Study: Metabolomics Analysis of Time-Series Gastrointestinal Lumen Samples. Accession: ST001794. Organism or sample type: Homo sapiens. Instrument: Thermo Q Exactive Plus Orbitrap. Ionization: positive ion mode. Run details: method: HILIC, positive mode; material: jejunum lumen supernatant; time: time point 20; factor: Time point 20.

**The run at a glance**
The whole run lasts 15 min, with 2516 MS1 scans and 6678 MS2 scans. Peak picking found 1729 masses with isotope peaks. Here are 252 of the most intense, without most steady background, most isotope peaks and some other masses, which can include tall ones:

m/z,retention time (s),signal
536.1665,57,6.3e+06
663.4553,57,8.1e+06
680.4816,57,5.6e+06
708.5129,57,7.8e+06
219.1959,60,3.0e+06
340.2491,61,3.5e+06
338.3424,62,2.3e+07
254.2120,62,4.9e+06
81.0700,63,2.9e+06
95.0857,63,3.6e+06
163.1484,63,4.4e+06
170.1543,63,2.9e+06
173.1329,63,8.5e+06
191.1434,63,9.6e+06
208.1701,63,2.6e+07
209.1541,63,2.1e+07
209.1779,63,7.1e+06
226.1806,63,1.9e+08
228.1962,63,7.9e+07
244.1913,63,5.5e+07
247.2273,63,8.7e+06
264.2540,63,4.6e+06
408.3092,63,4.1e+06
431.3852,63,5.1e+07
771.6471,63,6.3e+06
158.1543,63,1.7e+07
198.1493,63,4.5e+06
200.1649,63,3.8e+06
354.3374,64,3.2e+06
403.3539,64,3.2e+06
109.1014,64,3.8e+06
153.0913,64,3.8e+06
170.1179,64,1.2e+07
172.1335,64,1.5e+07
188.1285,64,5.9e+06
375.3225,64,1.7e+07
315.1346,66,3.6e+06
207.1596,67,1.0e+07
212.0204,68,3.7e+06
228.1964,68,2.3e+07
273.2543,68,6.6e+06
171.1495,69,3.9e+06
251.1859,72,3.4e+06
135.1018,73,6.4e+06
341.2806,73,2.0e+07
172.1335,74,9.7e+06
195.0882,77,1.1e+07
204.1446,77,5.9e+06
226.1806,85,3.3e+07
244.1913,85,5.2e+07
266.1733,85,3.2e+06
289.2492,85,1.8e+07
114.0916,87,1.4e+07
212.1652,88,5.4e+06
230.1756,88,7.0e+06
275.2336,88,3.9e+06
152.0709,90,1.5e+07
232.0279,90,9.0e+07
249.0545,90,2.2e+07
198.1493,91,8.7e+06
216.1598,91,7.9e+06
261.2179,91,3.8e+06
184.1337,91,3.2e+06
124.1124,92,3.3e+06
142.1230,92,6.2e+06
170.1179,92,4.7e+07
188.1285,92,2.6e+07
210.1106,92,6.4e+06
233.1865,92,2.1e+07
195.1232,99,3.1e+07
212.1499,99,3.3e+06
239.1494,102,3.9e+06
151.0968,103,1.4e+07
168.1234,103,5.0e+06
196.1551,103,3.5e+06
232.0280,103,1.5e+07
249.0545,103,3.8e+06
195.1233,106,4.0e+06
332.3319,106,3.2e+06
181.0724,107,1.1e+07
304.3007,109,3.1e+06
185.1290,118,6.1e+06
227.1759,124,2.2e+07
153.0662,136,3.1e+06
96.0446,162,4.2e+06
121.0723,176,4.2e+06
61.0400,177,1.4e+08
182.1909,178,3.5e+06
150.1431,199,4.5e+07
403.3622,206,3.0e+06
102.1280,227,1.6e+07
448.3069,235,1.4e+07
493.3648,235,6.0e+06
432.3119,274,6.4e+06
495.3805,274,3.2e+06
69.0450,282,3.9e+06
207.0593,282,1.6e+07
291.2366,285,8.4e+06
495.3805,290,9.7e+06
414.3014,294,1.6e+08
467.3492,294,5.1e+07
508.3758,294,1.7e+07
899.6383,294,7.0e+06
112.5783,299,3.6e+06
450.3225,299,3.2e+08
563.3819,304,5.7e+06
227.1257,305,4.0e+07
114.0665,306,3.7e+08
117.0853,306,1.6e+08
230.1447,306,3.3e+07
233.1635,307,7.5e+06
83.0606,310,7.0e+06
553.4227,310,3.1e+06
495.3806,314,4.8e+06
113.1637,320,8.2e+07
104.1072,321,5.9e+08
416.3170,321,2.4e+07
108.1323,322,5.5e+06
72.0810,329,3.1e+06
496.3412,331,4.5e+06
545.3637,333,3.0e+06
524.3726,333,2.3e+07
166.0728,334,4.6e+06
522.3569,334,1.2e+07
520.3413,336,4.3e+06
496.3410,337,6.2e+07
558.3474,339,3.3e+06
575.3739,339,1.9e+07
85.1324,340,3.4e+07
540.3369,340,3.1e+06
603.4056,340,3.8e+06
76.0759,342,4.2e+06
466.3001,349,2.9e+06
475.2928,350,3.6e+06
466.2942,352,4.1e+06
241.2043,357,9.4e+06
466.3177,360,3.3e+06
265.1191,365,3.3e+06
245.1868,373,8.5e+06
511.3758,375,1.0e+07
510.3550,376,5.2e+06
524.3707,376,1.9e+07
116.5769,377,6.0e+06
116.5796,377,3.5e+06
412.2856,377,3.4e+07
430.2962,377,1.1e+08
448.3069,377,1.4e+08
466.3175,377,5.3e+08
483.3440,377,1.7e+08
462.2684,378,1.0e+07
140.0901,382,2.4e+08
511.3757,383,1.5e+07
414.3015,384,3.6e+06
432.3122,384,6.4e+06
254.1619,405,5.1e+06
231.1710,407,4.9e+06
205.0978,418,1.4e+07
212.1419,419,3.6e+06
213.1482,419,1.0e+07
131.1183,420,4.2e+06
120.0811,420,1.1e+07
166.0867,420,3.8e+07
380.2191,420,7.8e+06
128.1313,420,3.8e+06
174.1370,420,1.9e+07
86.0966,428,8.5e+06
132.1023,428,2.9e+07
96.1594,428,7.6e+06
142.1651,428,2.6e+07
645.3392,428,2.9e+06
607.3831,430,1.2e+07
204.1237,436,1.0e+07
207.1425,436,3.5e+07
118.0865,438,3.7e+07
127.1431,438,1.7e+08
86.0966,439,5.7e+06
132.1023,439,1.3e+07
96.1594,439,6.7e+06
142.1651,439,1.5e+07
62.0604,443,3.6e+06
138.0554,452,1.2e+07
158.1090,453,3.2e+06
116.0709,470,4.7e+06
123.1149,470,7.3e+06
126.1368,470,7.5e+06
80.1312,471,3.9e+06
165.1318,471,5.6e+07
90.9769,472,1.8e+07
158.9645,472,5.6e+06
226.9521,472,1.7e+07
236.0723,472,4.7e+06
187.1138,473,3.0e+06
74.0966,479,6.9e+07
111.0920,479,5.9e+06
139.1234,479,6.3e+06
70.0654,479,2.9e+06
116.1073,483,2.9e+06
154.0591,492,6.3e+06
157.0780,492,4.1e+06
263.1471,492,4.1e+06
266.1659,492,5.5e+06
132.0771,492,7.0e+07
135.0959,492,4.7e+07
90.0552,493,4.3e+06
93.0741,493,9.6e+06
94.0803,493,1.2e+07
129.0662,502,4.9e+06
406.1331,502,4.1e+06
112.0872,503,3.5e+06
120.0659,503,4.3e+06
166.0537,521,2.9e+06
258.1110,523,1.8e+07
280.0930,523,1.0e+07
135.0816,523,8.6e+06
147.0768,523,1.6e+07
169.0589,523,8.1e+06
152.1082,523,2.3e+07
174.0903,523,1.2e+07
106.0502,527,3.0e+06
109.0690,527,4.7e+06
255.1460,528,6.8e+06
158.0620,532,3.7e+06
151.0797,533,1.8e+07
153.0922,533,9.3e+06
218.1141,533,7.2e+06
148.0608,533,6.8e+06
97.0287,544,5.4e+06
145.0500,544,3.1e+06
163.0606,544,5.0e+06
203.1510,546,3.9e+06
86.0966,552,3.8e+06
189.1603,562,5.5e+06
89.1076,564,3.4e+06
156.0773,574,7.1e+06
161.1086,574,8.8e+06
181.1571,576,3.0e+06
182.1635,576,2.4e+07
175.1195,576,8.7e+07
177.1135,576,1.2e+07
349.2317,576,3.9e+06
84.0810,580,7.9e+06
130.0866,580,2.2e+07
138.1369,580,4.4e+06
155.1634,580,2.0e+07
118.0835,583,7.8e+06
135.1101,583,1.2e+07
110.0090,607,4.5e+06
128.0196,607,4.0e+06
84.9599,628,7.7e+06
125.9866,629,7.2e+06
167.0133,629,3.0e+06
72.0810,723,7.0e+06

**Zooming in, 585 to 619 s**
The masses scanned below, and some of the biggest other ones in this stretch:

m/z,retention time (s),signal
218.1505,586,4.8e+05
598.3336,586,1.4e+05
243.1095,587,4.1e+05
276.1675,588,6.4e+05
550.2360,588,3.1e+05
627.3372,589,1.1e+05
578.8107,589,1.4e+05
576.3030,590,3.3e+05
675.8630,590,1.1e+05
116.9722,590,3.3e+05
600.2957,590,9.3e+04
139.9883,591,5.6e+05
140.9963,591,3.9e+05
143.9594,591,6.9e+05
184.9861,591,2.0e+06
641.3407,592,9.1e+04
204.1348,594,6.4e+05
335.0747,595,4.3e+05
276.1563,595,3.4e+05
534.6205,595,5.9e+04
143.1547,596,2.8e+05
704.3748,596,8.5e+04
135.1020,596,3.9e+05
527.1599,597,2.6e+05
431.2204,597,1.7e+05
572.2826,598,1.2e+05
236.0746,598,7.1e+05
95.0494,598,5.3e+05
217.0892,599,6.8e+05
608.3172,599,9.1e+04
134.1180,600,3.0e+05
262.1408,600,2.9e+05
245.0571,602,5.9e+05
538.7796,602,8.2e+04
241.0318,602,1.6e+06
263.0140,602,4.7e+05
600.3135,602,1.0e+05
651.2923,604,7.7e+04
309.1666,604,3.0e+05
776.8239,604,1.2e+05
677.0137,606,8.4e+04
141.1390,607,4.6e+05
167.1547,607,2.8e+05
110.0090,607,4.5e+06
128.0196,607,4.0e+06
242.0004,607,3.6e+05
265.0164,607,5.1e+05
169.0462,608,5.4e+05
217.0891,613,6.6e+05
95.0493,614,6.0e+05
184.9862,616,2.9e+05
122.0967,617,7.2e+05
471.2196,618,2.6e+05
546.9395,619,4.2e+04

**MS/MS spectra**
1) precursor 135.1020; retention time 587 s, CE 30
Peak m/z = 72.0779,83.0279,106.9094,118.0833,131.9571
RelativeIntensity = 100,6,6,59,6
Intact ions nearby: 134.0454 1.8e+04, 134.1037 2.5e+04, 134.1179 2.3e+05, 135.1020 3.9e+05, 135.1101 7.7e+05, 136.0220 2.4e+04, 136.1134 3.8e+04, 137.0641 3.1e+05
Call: Likely formula C6H14O3 ([M+H]+, ion C6H15O3+). Some main peaks are unassigned, so the spectrum may be mixed. The spectrum may be mixed.

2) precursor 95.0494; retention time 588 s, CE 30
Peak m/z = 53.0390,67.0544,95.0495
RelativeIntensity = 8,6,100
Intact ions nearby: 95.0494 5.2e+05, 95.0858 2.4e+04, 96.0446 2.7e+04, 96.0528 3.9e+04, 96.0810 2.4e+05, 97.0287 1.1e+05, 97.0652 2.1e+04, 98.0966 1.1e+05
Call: Likely formula C6H6O ([M+H]+, ion C6H7O+). Estimated probability 0.86.
Structure candidates for C6H6O [M+H]+, most likely first:
Phenol, Oc1ccccc1 0.41
bicyclo[2.2.0]hex-5-en-2-one, O=C1CC2C=CC12 0.04
not listed 0.55
Peaks:
95.0495 precursor
67.0544 C5H7+
53.0390 C4H5+

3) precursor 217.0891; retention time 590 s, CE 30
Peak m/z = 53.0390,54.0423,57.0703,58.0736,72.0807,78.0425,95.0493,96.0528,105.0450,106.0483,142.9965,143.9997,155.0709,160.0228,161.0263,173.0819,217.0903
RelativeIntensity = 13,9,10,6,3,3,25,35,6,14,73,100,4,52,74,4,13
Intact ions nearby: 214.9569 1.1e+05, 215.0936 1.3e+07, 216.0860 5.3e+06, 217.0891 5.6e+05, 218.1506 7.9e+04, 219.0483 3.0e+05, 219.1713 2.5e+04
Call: Probably not a sample metabolite as such: magnesium adduct ion, MgC4H16N3O4Na+. Estimated probability 0.55.

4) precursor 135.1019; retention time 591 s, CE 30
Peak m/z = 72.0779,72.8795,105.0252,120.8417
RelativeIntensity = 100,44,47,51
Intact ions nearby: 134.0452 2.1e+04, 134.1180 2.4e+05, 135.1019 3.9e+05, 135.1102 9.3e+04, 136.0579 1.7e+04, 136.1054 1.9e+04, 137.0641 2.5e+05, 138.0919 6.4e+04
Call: Likely formula C6H14O3 ([M+H]+, ion C6H15O3+). Some main peaks are unassigned, so the spectrum may be mixed.

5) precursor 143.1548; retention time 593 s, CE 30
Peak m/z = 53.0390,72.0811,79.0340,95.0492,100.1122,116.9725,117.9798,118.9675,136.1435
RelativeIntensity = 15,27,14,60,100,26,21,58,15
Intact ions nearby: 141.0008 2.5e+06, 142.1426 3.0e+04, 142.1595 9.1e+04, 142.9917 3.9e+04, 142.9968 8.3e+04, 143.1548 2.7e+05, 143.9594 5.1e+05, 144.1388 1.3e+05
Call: Ion formula C8H19N2+; adduct and structure open. Some main peaks are unassigned, so the spectrum may be mixed.

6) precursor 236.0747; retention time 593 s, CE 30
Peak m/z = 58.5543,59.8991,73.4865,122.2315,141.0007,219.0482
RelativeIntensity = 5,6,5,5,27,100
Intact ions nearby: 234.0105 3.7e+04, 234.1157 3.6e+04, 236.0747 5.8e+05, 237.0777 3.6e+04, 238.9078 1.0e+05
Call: Ion formula C12H14NO2S+; adduct and structure open. Estimated probability 0.92.
Peaks:
219.0482 C12H11O2S+
141.0007 C6H5O2S+

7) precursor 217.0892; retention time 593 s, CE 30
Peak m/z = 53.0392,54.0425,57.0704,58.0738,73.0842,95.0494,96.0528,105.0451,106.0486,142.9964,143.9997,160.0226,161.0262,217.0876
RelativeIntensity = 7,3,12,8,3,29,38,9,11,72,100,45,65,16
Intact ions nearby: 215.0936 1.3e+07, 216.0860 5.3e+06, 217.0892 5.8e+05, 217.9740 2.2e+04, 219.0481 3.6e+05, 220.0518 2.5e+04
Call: Probably not a sample metabolite as such: magnesium adduct ion, MgC4H16N3O4Na+. Estimated probability 0.55.

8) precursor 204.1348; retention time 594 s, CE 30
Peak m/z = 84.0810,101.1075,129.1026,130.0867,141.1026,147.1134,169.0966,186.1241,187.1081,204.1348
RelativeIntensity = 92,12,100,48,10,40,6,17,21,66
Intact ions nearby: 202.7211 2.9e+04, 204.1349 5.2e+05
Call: Tentatively GK dipeptide, NCCCCC(NC(=O)CN)C(=O)O or a related isomer (C8H17N3O3, [M+H]+). Estimated probability 0.51.
Peaks:
204.1348 precursor
187.1081 C8H15N2O3+
186.1241 C8H16N3O2+
147.1134 C6H15N2O2+
141.1026 C7H13N2O+
130.0867 C6H12NO2+
129.1026 C6H13N2O+
101.1075 C5H13N2+
84.0810 C5H10N+

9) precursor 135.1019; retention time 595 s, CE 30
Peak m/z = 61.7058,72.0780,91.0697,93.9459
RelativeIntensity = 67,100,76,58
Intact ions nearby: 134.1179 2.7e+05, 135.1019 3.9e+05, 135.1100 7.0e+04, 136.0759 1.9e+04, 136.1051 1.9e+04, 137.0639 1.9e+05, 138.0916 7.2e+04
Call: Likely formula C6H14O3 ([M+H]+, ion C6H15O3+). Some main peaks are unassigned, so the spectrum may be mixed.

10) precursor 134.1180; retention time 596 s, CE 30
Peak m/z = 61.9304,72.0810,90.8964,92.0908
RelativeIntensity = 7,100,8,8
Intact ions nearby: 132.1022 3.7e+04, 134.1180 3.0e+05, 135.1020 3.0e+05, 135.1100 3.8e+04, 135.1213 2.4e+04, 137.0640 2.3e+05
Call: Likely formula C6H15NO2 ([M+H]+, ion C6H16NO2+). Estimated probability 0.80.
Structure candidates for C6H15NO2 [M+H]+, most likely first:
2-(2-(Dimethylamino)ethoxy)ethanol, CN(C)CCOCCO 0.13
2-(3-amino-2-methylpropoxy)ethanol, CC(CN)COCCO 0.04
not listed 0.83
Peaks:
72.0810 C4H10N+

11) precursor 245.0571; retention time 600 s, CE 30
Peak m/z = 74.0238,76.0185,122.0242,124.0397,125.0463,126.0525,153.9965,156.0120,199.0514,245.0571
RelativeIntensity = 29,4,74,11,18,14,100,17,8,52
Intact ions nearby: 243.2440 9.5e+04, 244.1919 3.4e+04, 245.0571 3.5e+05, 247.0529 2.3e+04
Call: Low-mass fragments fit 124.0397 C6H6NO2+, 74.0238 C2H4NO2+.

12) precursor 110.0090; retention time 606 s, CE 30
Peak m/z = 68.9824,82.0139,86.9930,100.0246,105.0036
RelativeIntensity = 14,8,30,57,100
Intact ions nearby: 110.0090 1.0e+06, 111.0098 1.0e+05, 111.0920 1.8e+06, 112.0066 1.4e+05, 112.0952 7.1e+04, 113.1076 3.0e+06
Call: Probably not a sample metabolite as such: magnesium adduct ion, MgC3H4NO2+. Estimated probability 0.96.

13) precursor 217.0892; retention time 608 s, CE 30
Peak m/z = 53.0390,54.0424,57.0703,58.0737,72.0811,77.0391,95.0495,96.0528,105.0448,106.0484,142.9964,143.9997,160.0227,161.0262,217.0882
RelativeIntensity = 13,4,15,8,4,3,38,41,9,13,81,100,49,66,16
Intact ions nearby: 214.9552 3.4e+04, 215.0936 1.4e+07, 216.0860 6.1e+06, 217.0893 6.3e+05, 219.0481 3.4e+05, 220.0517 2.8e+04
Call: Probably not a sample metabolite as such: magnesium adduct ion, MgC4H16N3O4Na+. Estimated probability 0.55.

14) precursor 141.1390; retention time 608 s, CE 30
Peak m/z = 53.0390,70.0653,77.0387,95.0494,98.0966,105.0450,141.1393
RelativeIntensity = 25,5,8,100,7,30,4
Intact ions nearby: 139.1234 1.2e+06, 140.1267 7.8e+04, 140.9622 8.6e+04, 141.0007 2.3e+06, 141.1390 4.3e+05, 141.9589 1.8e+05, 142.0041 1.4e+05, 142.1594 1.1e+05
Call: Likely formula C8H16N2 ([M+H]+, ion C8H17N2+). Some main peaks are unassigned, so the spectrum may be mixed. The spectrum may be mixed.

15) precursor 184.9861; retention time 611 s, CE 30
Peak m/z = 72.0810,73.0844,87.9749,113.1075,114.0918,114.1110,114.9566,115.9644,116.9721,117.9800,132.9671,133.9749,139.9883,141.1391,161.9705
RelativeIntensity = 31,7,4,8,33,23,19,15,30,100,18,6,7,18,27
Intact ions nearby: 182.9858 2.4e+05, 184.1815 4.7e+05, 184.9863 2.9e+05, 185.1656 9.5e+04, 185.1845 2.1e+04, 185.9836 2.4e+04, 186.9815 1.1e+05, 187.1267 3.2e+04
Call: Likely inorganic or metal-containing ion. Estimated probability 0.80.

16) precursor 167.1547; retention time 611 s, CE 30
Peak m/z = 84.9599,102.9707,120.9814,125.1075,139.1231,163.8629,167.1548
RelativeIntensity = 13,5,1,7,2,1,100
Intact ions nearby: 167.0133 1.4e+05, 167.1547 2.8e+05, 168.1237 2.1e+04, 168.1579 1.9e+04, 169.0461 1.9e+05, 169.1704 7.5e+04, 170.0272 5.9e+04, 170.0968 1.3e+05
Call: Ion formula C10H19N2+; adduct and structure open. A better scan would help confirm this.

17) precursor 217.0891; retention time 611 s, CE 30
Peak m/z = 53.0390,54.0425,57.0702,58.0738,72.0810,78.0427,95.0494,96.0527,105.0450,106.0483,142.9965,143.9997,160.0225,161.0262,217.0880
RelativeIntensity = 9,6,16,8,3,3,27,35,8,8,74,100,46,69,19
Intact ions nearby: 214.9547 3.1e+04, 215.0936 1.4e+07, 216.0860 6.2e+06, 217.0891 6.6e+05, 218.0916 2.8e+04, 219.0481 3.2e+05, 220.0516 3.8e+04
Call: Probably not a sample metabolite as such: magnesium adduct ion, MgC4H16N3O4Na+. Estimated probability 0.55.

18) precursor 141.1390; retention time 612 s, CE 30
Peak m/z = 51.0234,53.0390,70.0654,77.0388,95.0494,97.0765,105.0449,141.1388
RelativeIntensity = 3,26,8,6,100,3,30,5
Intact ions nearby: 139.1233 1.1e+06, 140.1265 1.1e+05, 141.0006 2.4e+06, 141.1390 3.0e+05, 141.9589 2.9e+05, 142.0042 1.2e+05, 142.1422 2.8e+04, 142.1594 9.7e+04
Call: Likely formula C8H16N2 ([M+H]+, ion C8H17N2+). Some main peaks are unassigned, so the spectrum may be mixed. The spectrum may be mixed.

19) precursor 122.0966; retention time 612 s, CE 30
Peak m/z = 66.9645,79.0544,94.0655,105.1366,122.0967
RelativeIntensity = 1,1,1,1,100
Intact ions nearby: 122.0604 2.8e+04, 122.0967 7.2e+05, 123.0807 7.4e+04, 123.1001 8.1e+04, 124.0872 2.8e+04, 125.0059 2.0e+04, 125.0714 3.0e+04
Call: Likely formula C8H11N ([M+H]+, ion C8H12N+). Estimated probability 0.77.
Structure candidates for C8H11N [M+H]+, most likely first:
N-ethylaniline, CCNc1ccccc1 0.26
2-Ethylaniline, CCc1ccccc1N 0.04
not listed 0.70
Peaks:
122.0967 precursor
94.0655 C6H8N+
79.0544 C6H7+

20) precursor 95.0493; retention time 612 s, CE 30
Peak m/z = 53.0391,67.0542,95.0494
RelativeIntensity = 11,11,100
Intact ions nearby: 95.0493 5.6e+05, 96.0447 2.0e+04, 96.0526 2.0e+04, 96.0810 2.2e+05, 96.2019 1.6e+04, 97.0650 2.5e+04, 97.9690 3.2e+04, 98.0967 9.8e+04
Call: Likely formula C6H6O ([M+H]+, ion C6H7O+). Estimated probability 0.86.
Structure candidates for C6H6O [M+H]+, most likely first:
Phenol, Oc1ccccc1 0.41
bicyclo[2.2.0]hex-5-en-2-one, O=C1CC2C=CC12 0.04
not listed 0.55
Peaks:
95.0494 precursor
67.0542 C5H7+
53.0391 C4H5+

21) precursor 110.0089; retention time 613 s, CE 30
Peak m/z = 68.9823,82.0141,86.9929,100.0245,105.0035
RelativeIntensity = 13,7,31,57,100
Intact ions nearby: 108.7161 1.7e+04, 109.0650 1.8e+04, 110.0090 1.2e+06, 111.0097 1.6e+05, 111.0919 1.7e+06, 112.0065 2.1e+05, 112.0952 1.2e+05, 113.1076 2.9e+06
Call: Probably not a sample metabolite as such: magnesium adduct ion, MgC3H4NO2+. Estimated probability 0.96.

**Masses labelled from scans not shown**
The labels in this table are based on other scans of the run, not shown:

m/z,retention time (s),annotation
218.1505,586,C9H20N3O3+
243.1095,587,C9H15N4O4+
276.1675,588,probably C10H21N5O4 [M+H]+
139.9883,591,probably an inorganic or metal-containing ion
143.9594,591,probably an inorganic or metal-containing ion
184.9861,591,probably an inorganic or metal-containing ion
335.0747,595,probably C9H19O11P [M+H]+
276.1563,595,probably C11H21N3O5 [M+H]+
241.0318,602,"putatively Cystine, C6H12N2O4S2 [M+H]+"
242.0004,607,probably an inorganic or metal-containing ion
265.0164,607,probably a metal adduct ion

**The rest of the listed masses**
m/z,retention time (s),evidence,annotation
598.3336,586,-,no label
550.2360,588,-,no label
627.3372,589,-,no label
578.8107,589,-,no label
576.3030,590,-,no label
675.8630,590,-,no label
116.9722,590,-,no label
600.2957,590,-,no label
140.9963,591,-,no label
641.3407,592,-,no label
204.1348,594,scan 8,"tentatively GK dipeptide or an isomer, C8H17N3O3 [M+H]+"
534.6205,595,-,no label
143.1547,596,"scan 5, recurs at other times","probably C8H19N2+ (the spectrum may be mixed) (perhaps background, or a peak's tail)"
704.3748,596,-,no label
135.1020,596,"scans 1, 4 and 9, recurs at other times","probably C6H14O3 [M+H]+ (the spectrum may be mixed) (perhaps background, or a peak's tail)"
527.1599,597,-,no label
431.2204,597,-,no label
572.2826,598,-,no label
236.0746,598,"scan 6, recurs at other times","C12H14NO2S+ (perhaps background, or a peak's tail)"
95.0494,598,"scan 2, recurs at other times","probably C6H6O [M+H]+ (perhaps background, or a peak's tail)"
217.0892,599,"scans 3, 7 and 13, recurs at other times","probably a magnesium adduct ion (perhaps background, or a peak's tail)"
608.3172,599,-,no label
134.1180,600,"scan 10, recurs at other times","probably C6H15NO2 [M+H]+ (perhaps background, or a peak's tail)"
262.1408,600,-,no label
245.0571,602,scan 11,no label
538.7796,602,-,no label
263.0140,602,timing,probably [M+Na]+ of the molecule that gives 241.0318 (putatively Cystine)
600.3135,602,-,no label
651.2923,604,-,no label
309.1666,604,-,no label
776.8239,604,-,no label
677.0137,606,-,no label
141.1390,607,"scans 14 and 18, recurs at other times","probably C8H16N2 [M+H]+ (the spectrum may be mixed) (perhaps background, or a peak's tail)"
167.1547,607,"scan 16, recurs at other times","probably C10H19N2+ (perhaps background, or a peak's tail)"
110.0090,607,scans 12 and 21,probably a magnesium adduct ion
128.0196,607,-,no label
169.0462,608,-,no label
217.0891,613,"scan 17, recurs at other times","probably a magnesium adduct ion (perhaps background, or a peak's tail)"
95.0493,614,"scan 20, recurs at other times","probably C6H6O [M+H]+ (perhaps background, or a peak's tail)"
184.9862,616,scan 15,probably an inorganic or metal-containing ion
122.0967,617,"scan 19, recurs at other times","probably C8H11N [M+H]+ (perhaps background, or a peak's tail)"
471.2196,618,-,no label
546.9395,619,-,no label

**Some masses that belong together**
- At 602 s, 2 masses probably come from one molecule, putatively Cystine (C6H12N2O4S2): 241.0318 [M+H]+ and 263.0140 [M+Na]+.